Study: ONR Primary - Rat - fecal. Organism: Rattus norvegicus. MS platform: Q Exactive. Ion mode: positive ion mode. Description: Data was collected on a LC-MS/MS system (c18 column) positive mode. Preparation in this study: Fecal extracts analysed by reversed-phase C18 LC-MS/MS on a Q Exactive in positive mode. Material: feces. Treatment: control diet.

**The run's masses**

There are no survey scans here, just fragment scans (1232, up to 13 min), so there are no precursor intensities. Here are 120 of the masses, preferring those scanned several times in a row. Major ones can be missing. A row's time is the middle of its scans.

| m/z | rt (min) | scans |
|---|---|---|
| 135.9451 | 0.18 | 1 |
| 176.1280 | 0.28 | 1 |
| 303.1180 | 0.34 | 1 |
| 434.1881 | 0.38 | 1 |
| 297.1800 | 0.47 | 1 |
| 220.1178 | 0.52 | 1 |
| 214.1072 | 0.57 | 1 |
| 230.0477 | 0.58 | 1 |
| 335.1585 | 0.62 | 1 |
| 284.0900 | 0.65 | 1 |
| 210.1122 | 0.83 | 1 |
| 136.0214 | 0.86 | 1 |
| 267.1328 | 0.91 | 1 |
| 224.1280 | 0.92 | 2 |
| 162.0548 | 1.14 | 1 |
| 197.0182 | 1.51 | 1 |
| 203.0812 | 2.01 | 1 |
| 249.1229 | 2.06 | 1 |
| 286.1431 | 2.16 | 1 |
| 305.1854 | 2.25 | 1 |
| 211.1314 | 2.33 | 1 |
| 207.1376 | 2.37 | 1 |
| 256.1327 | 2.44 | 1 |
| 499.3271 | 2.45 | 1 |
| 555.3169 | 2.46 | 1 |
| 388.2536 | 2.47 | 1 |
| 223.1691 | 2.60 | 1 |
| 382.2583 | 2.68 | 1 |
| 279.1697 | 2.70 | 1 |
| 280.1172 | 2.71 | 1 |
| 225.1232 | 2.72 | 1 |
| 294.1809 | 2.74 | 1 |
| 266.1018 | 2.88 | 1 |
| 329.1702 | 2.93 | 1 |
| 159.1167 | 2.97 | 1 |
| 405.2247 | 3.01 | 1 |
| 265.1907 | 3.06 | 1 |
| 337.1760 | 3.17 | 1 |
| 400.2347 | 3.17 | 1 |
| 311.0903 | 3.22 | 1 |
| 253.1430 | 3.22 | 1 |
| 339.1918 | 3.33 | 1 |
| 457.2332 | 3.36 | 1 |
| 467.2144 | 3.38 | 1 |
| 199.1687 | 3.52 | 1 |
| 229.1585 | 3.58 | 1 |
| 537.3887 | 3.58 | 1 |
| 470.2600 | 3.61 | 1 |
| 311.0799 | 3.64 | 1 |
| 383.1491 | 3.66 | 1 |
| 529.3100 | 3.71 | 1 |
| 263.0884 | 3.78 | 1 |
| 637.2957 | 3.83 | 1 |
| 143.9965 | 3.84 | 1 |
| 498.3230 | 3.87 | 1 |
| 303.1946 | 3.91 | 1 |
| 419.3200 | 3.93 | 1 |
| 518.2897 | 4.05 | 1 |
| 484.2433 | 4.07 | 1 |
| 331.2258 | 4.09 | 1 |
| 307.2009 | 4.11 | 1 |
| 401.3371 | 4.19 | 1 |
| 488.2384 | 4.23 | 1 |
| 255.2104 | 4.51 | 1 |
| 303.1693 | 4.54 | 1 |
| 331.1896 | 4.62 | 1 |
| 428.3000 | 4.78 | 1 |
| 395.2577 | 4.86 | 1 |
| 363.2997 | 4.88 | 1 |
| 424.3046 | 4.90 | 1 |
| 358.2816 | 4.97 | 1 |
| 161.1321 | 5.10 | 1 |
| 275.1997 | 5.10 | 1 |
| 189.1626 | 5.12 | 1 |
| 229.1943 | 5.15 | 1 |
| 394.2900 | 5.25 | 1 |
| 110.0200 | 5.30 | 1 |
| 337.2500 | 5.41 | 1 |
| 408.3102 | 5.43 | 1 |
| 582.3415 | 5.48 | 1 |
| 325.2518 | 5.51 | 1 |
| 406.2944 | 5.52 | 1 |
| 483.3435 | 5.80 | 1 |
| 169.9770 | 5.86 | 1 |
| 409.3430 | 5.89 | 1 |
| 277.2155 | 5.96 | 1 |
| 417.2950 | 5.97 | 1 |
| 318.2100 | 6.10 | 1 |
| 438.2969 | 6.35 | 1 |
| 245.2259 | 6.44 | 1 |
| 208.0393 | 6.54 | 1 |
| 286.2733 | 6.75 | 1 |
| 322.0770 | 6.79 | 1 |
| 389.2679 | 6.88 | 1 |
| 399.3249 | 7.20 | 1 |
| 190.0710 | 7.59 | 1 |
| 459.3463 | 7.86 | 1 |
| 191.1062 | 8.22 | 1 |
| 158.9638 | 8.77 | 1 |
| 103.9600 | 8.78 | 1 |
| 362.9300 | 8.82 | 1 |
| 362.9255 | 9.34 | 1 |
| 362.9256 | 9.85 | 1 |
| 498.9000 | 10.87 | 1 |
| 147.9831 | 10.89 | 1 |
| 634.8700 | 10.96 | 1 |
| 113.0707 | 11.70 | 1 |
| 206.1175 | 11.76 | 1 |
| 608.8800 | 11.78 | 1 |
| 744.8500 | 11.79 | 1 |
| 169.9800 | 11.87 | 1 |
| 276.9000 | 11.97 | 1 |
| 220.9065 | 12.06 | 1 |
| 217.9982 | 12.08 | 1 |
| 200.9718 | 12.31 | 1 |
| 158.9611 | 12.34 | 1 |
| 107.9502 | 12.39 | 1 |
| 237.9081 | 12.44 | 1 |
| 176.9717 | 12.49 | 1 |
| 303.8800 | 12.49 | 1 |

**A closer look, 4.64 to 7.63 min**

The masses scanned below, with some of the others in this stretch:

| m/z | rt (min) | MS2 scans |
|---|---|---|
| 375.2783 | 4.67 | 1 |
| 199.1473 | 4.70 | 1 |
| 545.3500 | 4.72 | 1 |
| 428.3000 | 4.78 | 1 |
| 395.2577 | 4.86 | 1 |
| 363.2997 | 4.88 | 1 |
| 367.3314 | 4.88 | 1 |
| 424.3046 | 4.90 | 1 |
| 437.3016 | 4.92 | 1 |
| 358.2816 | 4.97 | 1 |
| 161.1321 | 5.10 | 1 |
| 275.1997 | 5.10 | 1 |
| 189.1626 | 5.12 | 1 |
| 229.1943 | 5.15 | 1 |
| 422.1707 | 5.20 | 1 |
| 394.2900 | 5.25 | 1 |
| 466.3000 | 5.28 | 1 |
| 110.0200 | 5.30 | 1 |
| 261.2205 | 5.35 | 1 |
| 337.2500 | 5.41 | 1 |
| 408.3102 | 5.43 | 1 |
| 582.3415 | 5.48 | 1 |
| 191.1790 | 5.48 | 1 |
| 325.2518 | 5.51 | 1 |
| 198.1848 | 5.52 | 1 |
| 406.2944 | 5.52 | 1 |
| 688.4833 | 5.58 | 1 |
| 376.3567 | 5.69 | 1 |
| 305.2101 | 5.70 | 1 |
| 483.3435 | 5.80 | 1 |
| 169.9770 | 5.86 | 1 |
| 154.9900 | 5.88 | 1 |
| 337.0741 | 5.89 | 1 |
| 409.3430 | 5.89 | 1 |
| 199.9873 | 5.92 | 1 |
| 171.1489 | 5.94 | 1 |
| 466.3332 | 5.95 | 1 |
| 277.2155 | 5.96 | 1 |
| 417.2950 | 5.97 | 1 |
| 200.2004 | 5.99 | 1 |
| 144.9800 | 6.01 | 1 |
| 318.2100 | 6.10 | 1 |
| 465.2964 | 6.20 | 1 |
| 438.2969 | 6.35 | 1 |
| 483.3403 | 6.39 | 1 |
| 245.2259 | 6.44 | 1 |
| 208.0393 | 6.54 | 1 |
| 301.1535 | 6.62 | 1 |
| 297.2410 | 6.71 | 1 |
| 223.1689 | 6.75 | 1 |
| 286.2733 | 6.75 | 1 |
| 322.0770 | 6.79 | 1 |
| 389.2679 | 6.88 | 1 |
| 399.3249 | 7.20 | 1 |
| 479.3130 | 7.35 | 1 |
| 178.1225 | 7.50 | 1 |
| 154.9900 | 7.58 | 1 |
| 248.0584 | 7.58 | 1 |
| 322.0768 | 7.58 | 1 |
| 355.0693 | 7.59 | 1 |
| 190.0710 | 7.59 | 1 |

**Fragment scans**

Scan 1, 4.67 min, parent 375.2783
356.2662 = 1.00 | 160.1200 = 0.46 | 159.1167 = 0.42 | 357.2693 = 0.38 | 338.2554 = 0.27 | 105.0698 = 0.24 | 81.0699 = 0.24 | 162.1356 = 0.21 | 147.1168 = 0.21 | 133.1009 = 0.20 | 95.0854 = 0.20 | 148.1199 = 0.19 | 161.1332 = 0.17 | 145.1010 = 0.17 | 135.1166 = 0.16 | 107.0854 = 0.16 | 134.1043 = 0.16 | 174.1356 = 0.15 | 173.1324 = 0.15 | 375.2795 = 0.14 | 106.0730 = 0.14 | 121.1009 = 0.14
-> Small ions: 173.1324 C13H17+, 159.1167 C12H15+, 147.1168 C11H15+, 145.1010 C11H13+, 135.1166 C10H15+, 133.1009 C10H13+, 121.1009 C9H13+, 107.0854 C8H11+, 105.0698 C8H9+, 95.0854 C7H11+, 81.0699 C6H9+.

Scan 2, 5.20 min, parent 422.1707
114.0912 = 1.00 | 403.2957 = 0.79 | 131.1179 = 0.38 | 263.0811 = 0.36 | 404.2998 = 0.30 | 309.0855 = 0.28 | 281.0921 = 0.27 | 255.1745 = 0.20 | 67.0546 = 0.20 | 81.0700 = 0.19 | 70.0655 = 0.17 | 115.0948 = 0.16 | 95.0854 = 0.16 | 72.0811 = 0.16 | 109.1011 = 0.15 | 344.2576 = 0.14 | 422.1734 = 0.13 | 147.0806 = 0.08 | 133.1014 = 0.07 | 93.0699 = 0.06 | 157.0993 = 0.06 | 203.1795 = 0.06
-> Ion formula probably C23H24N3O5+. A better scan would help confirm this. Confidence 0.85.
Peak assignments: m/z 422.1734 precursor; m/z 309.0855 C17H13N2O4+; m/z 281.0921 C16H13N2O3+; m/z 263.0811 C16H11N2O2+; m/z 147.0806 C10H11O+; m/z 133.1014 C10H13+; m/z 131.1179 C6H15N2O+; m/z 114.0912 C6H12NO+; m/z 109.1011 C8H13+; m/z 95.0854 C7H11+; m/z 93.0699 C7H9+; m/z 81.0700 C6H9+; m/z 72.0811 C4H10N+; m/z 70.0655 C4H8N+; m/z 67.0546 C5H7+

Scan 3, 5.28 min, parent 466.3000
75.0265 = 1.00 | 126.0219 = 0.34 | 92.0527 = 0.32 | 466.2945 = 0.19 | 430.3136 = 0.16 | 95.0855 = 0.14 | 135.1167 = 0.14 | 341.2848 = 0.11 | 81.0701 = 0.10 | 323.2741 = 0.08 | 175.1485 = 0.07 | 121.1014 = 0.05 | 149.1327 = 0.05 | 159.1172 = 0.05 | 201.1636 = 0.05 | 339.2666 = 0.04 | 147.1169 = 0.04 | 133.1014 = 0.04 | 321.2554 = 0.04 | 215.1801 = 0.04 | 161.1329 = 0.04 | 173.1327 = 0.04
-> Ion formula probably C26H44NO4S+. Confidence 0.62.
Peak assignments: m/z 466.2945 precursor; m/z 341.2848 C24H37O+; m/z 339.2666 C24H35O+; m/z 323.2741 C24H35+; m/z 201.1636 C15H21+; m/z 175.1485 C13H19+; m/z 159.1172 C12H15+; m/z 149.1327 C11H17+; m/z 147.1169 C11H15+; m/z 135.1167 C10H15+; m/z 133.1014 C10H13+; m/z 126.0219 C2H8NO3S+; m/z 121.1014 C9H13+; m/z 95.0855 C7H11+; m/z 92.0527 C3H10NS+; m/z 81.0701 C6H9+; m/z 75.0265 C3H7S+

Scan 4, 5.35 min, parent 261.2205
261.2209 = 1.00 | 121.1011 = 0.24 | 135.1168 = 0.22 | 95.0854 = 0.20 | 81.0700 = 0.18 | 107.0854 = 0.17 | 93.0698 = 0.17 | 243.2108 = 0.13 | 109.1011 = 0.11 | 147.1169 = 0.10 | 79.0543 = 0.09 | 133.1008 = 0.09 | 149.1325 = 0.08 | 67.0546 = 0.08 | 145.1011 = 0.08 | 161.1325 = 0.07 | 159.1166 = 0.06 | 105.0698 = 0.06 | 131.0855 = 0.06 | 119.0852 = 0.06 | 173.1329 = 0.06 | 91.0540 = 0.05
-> Composition C18H29O+; not identified further. Confidence 1.00.
Peak assignments: m/z 261.2209 precursor; m/z 243.2108 C18H27+ loss of H2O; m/z 173.1329 C13H17+ loss of C5H12O; m/z 161.1325 C12H17+; m/z 159.1166 C12H15+; m/z 149.1325 C11H17+; m/z 147.1169 C11H15+; m/z 145.1011 C11H13+; m/z 135.1168 C10H15+; m/z 133.1008 C10H13+; m/z 131.0855 C10H11+; m/z 121.1011 C9H13+; m/z 119.0852 C9H11+; m/z 109.1011 C8H13+; m/z 107.0854 C8H11+; m/z 105.0698 C8H9+; m/z 95.0854 C7H11+; m/z 93.0698 C7H9+; m/z 91.0540 C7H7+; m/z 81.0700 C6H9+; m/z 79.0543 C6H7+; m/z 67.0546 C5H7+

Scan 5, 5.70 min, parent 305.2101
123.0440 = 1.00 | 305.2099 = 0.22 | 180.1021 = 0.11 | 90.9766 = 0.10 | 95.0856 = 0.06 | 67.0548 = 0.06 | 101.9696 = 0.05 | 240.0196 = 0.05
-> Ion formula probably C19H29O3+. Confidence 0.70.
Peak assignments: m/z 305.2099 precursor; m/z 123.0440 C7H7O2+; m/z 95.0856 C7H11+; m/z 67.0548 C5H7+

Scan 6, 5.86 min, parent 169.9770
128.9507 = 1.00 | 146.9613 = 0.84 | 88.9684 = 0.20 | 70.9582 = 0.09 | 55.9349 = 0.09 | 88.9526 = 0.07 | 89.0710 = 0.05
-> Reads as inorganic or metal-containing ion. Confidence 0.80.

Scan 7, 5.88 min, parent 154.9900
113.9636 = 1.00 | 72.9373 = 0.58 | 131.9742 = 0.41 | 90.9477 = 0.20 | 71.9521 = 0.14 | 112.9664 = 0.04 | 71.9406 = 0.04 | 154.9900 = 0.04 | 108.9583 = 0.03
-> Reads as inorganic or metal-containing ion. Confidence 0.80.

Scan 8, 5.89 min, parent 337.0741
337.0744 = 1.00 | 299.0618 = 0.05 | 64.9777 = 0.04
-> Reads as siloxane background ion. Confidence 0.95.

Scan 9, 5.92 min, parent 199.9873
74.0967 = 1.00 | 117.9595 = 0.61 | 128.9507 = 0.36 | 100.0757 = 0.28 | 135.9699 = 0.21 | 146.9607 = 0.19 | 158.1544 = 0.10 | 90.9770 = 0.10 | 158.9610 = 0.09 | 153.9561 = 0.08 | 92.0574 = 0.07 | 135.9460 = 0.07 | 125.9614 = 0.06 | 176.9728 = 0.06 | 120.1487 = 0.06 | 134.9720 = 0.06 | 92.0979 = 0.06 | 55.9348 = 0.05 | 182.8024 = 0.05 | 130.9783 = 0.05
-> Reads as inorganic or metal-containing ion. Confidence 0.80.

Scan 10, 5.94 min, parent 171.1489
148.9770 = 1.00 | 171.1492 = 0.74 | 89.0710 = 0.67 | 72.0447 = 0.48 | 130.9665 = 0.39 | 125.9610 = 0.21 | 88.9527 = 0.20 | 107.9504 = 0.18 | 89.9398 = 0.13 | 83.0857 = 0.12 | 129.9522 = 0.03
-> Ion formula probably C9H19N2O+. Some main peaks are unassigned, so the spectrum may be mixed.

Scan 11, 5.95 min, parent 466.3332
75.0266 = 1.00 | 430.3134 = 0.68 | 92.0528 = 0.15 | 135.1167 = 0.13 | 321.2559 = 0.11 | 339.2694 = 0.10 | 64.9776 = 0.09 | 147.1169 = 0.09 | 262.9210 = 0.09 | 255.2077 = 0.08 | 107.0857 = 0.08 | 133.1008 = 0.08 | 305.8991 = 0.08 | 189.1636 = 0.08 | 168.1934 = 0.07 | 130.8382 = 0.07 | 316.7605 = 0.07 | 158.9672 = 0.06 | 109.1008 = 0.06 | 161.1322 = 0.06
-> [M+H]+ of C27H47NO3S; a weak lead is CSCCNC(=O)CCC(C)C1CCC2C3CCC4CC(O)CCC4(C)C3CC(O)C12C or something close to it. Confidence 0.52. Class: Steroids and steroid derivatives.
Peak assignments: m/z 430.3134 C27H44NOS+ loss of 2 H2O; m/z 339.2694 C24H35O+; m/z 189.1636 C14H21+; m/z 161.1322 C12H17+; m/z 147.1169 C11H15+; m/z 135.1167 C10H15+; m/z 133.1008 C10H13+; m/z 109.1008 C8H13+; m/z 107.0857 C8H11+; m/z 92.0528 C3H10NS+; m/z 75.0266 C3H7S+
Chance of each structure for C27H47NO3S [M+H]+: CSCCNC(=O)CCC(C)C1CCC2C3CCC4CC(O)CCC4(C)C3CC(O)C12C 0.29; CSCCNC(=O)CCC(C)C1CCC2C3C(O)CC4CC(O)CCC4(C)C3CCC12C 0.19; other 0.52

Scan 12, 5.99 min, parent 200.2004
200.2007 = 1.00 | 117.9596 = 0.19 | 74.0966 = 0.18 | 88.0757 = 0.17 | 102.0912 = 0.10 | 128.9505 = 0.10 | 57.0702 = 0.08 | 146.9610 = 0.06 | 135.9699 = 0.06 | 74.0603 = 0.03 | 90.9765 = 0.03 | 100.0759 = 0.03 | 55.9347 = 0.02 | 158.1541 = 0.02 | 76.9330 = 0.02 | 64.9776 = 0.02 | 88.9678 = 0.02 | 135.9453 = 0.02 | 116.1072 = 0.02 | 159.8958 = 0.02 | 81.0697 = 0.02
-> C12H26NO+; most likely C12H25NO as [M+H]+. No structure assigned. Confidence 0.96. Class: Fatty Acyls.
Peak assignments: m/z 200.2007 precursor; m/z 158.1541 C9H20NO+ loss of C3H6; m/z 116.1072 C6H14NO+ loss of C6H12; m/z 102.0912 C5H12NO+ loss of C7H14; m/z 100.0759 C5H10NO+; m/z 88.0757 C4H10NO+; m/z 81.0697 C6H9+; m/z 74.0966 C4H12N+; m/z 74.0603 C3H8NO+; m/z 57.0702 C4H9+
Chance of each structure for C12H25NO [M+H]+: N,N-diethyloctanamide, CCCCCCCC(=O)N(CC)CC 0.09; Dodecanamide, CCCCCCCCCCCC(N)=O 0.07; other 0.84

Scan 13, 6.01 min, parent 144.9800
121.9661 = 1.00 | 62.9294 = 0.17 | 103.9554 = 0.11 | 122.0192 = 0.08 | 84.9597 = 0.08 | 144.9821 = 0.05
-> Reads as inorganic or metal-containing ion. Confidence 0.80.

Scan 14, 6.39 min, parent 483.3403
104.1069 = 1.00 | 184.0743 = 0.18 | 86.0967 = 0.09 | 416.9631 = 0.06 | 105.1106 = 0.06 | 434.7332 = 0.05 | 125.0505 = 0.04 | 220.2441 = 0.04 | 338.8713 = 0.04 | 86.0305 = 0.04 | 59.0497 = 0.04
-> Small ions: 104.1069 C5H14NO+, 86.0967 C5H12N+.

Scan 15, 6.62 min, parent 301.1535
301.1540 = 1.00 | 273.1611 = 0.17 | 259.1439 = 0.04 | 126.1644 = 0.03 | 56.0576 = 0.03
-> Ion formula probably C17H21N2O3+. A better scan would help confirm this.

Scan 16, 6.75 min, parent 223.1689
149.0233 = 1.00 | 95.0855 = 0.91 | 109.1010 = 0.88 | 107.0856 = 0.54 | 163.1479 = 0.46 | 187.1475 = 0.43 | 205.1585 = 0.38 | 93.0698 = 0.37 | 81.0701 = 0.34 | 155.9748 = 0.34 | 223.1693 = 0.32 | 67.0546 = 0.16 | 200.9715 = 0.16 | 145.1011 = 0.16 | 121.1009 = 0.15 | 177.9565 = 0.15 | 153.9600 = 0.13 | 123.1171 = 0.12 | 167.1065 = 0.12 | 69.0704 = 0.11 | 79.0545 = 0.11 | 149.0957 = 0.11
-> Composition C14H23O2+; not identified further. Confidence 1.00.
Peak assignments: m/z 223.1693 precursor; m/z 205.1585 C14H21O+ loss of H2O; m/z 187.1475 C14H19+ loss of 2 H2O; m/z 167.1065 C10H15O2+ loss of C4H8; m/z 163.1479 C12H19+ loss of C2H4O2; m/z 149.0957 C10H13O+ loss of C4H10O; m/z 145.1011 C11H13+; m/z 123.1171 C9H15+; m/z 121.1009 C9H13+; m/z 109.1010 C8H13+; m/z 107.0856 C8H11+; m/z 95.0855 C7H11+; m/z 93.0698 C7H9+; m/z 81.0701 C6H9+; m/z 79.0545 C6H7+; m/z 69.0704 C5H9+; m/z 67.0546 C5H7+
Chance of each structure for C14H22O2 [M+H]+: CC12CCC3CCCCC3(C)C1CC(=O)O2 0.12; 13-ethyl-1-oxacyclotrideca-6,9-dien-2-one, CCC1CCC=CCC=CCCCC(=O)O1 0.06; 2,6,6-trimethyl-8-oxatricyclo[5.4.1.01,5]dodecan-9-one, CC1CCC2C(C)(C)C3CC12CCC(=O)O3 0.05; other 0.77

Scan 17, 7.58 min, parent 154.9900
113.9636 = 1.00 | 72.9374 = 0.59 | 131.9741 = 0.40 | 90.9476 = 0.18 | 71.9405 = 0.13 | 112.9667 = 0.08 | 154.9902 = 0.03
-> Reads as inorganic or metal-containing ion. Confidence 0.80.

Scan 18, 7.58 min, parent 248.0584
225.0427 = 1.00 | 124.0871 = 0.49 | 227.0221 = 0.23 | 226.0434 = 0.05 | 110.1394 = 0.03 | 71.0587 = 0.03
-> Reads as siloxane background ion. Confidence 0.95.

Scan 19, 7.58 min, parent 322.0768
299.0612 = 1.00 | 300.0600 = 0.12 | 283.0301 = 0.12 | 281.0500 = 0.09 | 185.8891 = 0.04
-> Reads as siloxane background ion. Confidence 0.95.

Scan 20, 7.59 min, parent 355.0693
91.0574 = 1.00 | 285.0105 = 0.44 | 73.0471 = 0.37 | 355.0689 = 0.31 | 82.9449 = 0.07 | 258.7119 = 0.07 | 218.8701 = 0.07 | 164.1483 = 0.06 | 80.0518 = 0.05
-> Reads as siloxane background ion. Confidence 0.95.

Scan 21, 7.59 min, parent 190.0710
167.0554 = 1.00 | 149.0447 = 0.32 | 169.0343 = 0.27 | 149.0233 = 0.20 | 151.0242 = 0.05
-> Reads as siloxane background ion. Confidence 0.95.

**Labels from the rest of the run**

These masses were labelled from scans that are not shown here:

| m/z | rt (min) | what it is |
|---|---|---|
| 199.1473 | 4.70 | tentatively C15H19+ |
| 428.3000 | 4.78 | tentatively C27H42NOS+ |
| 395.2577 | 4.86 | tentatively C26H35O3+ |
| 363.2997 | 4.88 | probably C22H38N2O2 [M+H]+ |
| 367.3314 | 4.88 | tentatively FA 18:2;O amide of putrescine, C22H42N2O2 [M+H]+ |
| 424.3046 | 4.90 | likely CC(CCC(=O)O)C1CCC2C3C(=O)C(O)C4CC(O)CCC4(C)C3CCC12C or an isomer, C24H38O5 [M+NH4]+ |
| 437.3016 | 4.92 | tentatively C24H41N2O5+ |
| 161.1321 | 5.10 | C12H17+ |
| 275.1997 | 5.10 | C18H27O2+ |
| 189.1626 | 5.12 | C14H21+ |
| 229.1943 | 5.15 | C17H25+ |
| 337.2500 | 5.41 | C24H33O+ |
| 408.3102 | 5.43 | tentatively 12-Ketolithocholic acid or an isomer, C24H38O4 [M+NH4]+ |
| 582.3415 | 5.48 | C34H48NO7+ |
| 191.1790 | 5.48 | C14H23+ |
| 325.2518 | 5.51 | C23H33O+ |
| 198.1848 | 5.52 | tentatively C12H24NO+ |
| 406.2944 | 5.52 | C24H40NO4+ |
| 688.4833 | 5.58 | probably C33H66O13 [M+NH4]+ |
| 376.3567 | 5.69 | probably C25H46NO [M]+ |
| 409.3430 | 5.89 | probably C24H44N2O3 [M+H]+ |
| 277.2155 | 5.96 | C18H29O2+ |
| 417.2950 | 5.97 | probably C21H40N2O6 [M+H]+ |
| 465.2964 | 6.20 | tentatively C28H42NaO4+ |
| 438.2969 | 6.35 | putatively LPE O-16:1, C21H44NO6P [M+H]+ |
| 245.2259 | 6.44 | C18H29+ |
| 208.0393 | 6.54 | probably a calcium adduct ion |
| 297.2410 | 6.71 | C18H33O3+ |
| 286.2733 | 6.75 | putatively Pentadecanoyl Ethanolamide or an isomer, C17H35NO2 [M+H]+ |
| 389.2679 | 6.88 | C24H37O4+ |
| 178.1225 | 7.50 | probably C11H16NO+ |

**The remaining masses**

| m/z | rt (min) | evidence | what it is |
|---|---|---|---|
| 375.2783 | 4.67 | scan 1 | unlabelled |
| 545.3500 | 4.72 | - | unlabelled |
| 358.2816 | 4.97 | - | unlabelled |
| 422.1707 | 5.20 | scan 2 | tentatively C23H24N3O5+ |
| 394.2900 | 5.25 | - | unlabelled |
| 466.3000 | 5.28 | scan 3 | tentatively C26H44NO4S+ |
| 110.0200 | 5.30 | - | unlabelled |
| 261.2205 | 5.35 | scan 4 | C18H29O+ |
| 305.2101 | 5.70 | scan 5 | tentatively C19H29O3+ |
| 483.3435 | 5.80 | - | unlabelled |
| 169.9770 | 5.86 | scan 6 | probably an inorganic or metal-containing ion |
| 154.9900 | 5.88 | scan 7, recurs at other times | probably an inorganic or metal-containing ion (perhaps background, or a peak's tail) |
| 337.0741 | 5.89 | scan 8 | probably a siloxane background ion |
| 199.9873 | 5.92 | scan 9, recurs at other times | probably an inorganic or metal-containing ion (perhaps background, or a peak's tail) |
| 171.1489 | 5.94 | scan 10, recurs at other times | tentatively C9H19N2O+ (the spectrum may be mixed) (perhaps background, or a peak's tail) |
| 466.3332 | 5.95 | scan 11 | tentatively CSCCNC(=O)CCC(C)C1CCC2C3CCC4CC(O)CCC4(C)C3CC(O)C12C or an isomer, C27H47NO3S [M+H]+ |
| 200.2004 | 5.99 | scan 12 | probably C12H25NO [M+H]+ |
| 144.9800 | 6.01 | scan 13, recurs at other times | probably an inorganic or metal-containing ion (perhaps background, or a peak's tail) |
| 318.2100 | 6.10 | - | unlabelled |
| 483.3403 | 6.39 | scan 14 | unlabelled |
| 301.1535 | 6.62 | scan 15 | tentatively C17H21N2O3+ |
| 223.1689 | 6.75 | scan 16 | C14H23O2+ |
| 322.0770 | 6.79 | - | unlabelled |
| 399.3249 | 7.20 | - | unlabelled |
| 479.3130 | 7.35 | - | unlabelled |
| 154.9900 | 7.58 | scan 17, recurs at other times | probably an inorganic or metal-containing ion (perhaps background, or a peak's tail) |
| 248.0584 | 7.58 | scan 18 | probably a siloxane background ion |
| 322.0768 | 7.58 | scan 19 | probably a siloxane background ion |
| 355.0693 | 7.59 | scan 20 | probably a siloxane background ion |
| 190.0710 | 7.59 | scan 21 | probably a siloxane background ion |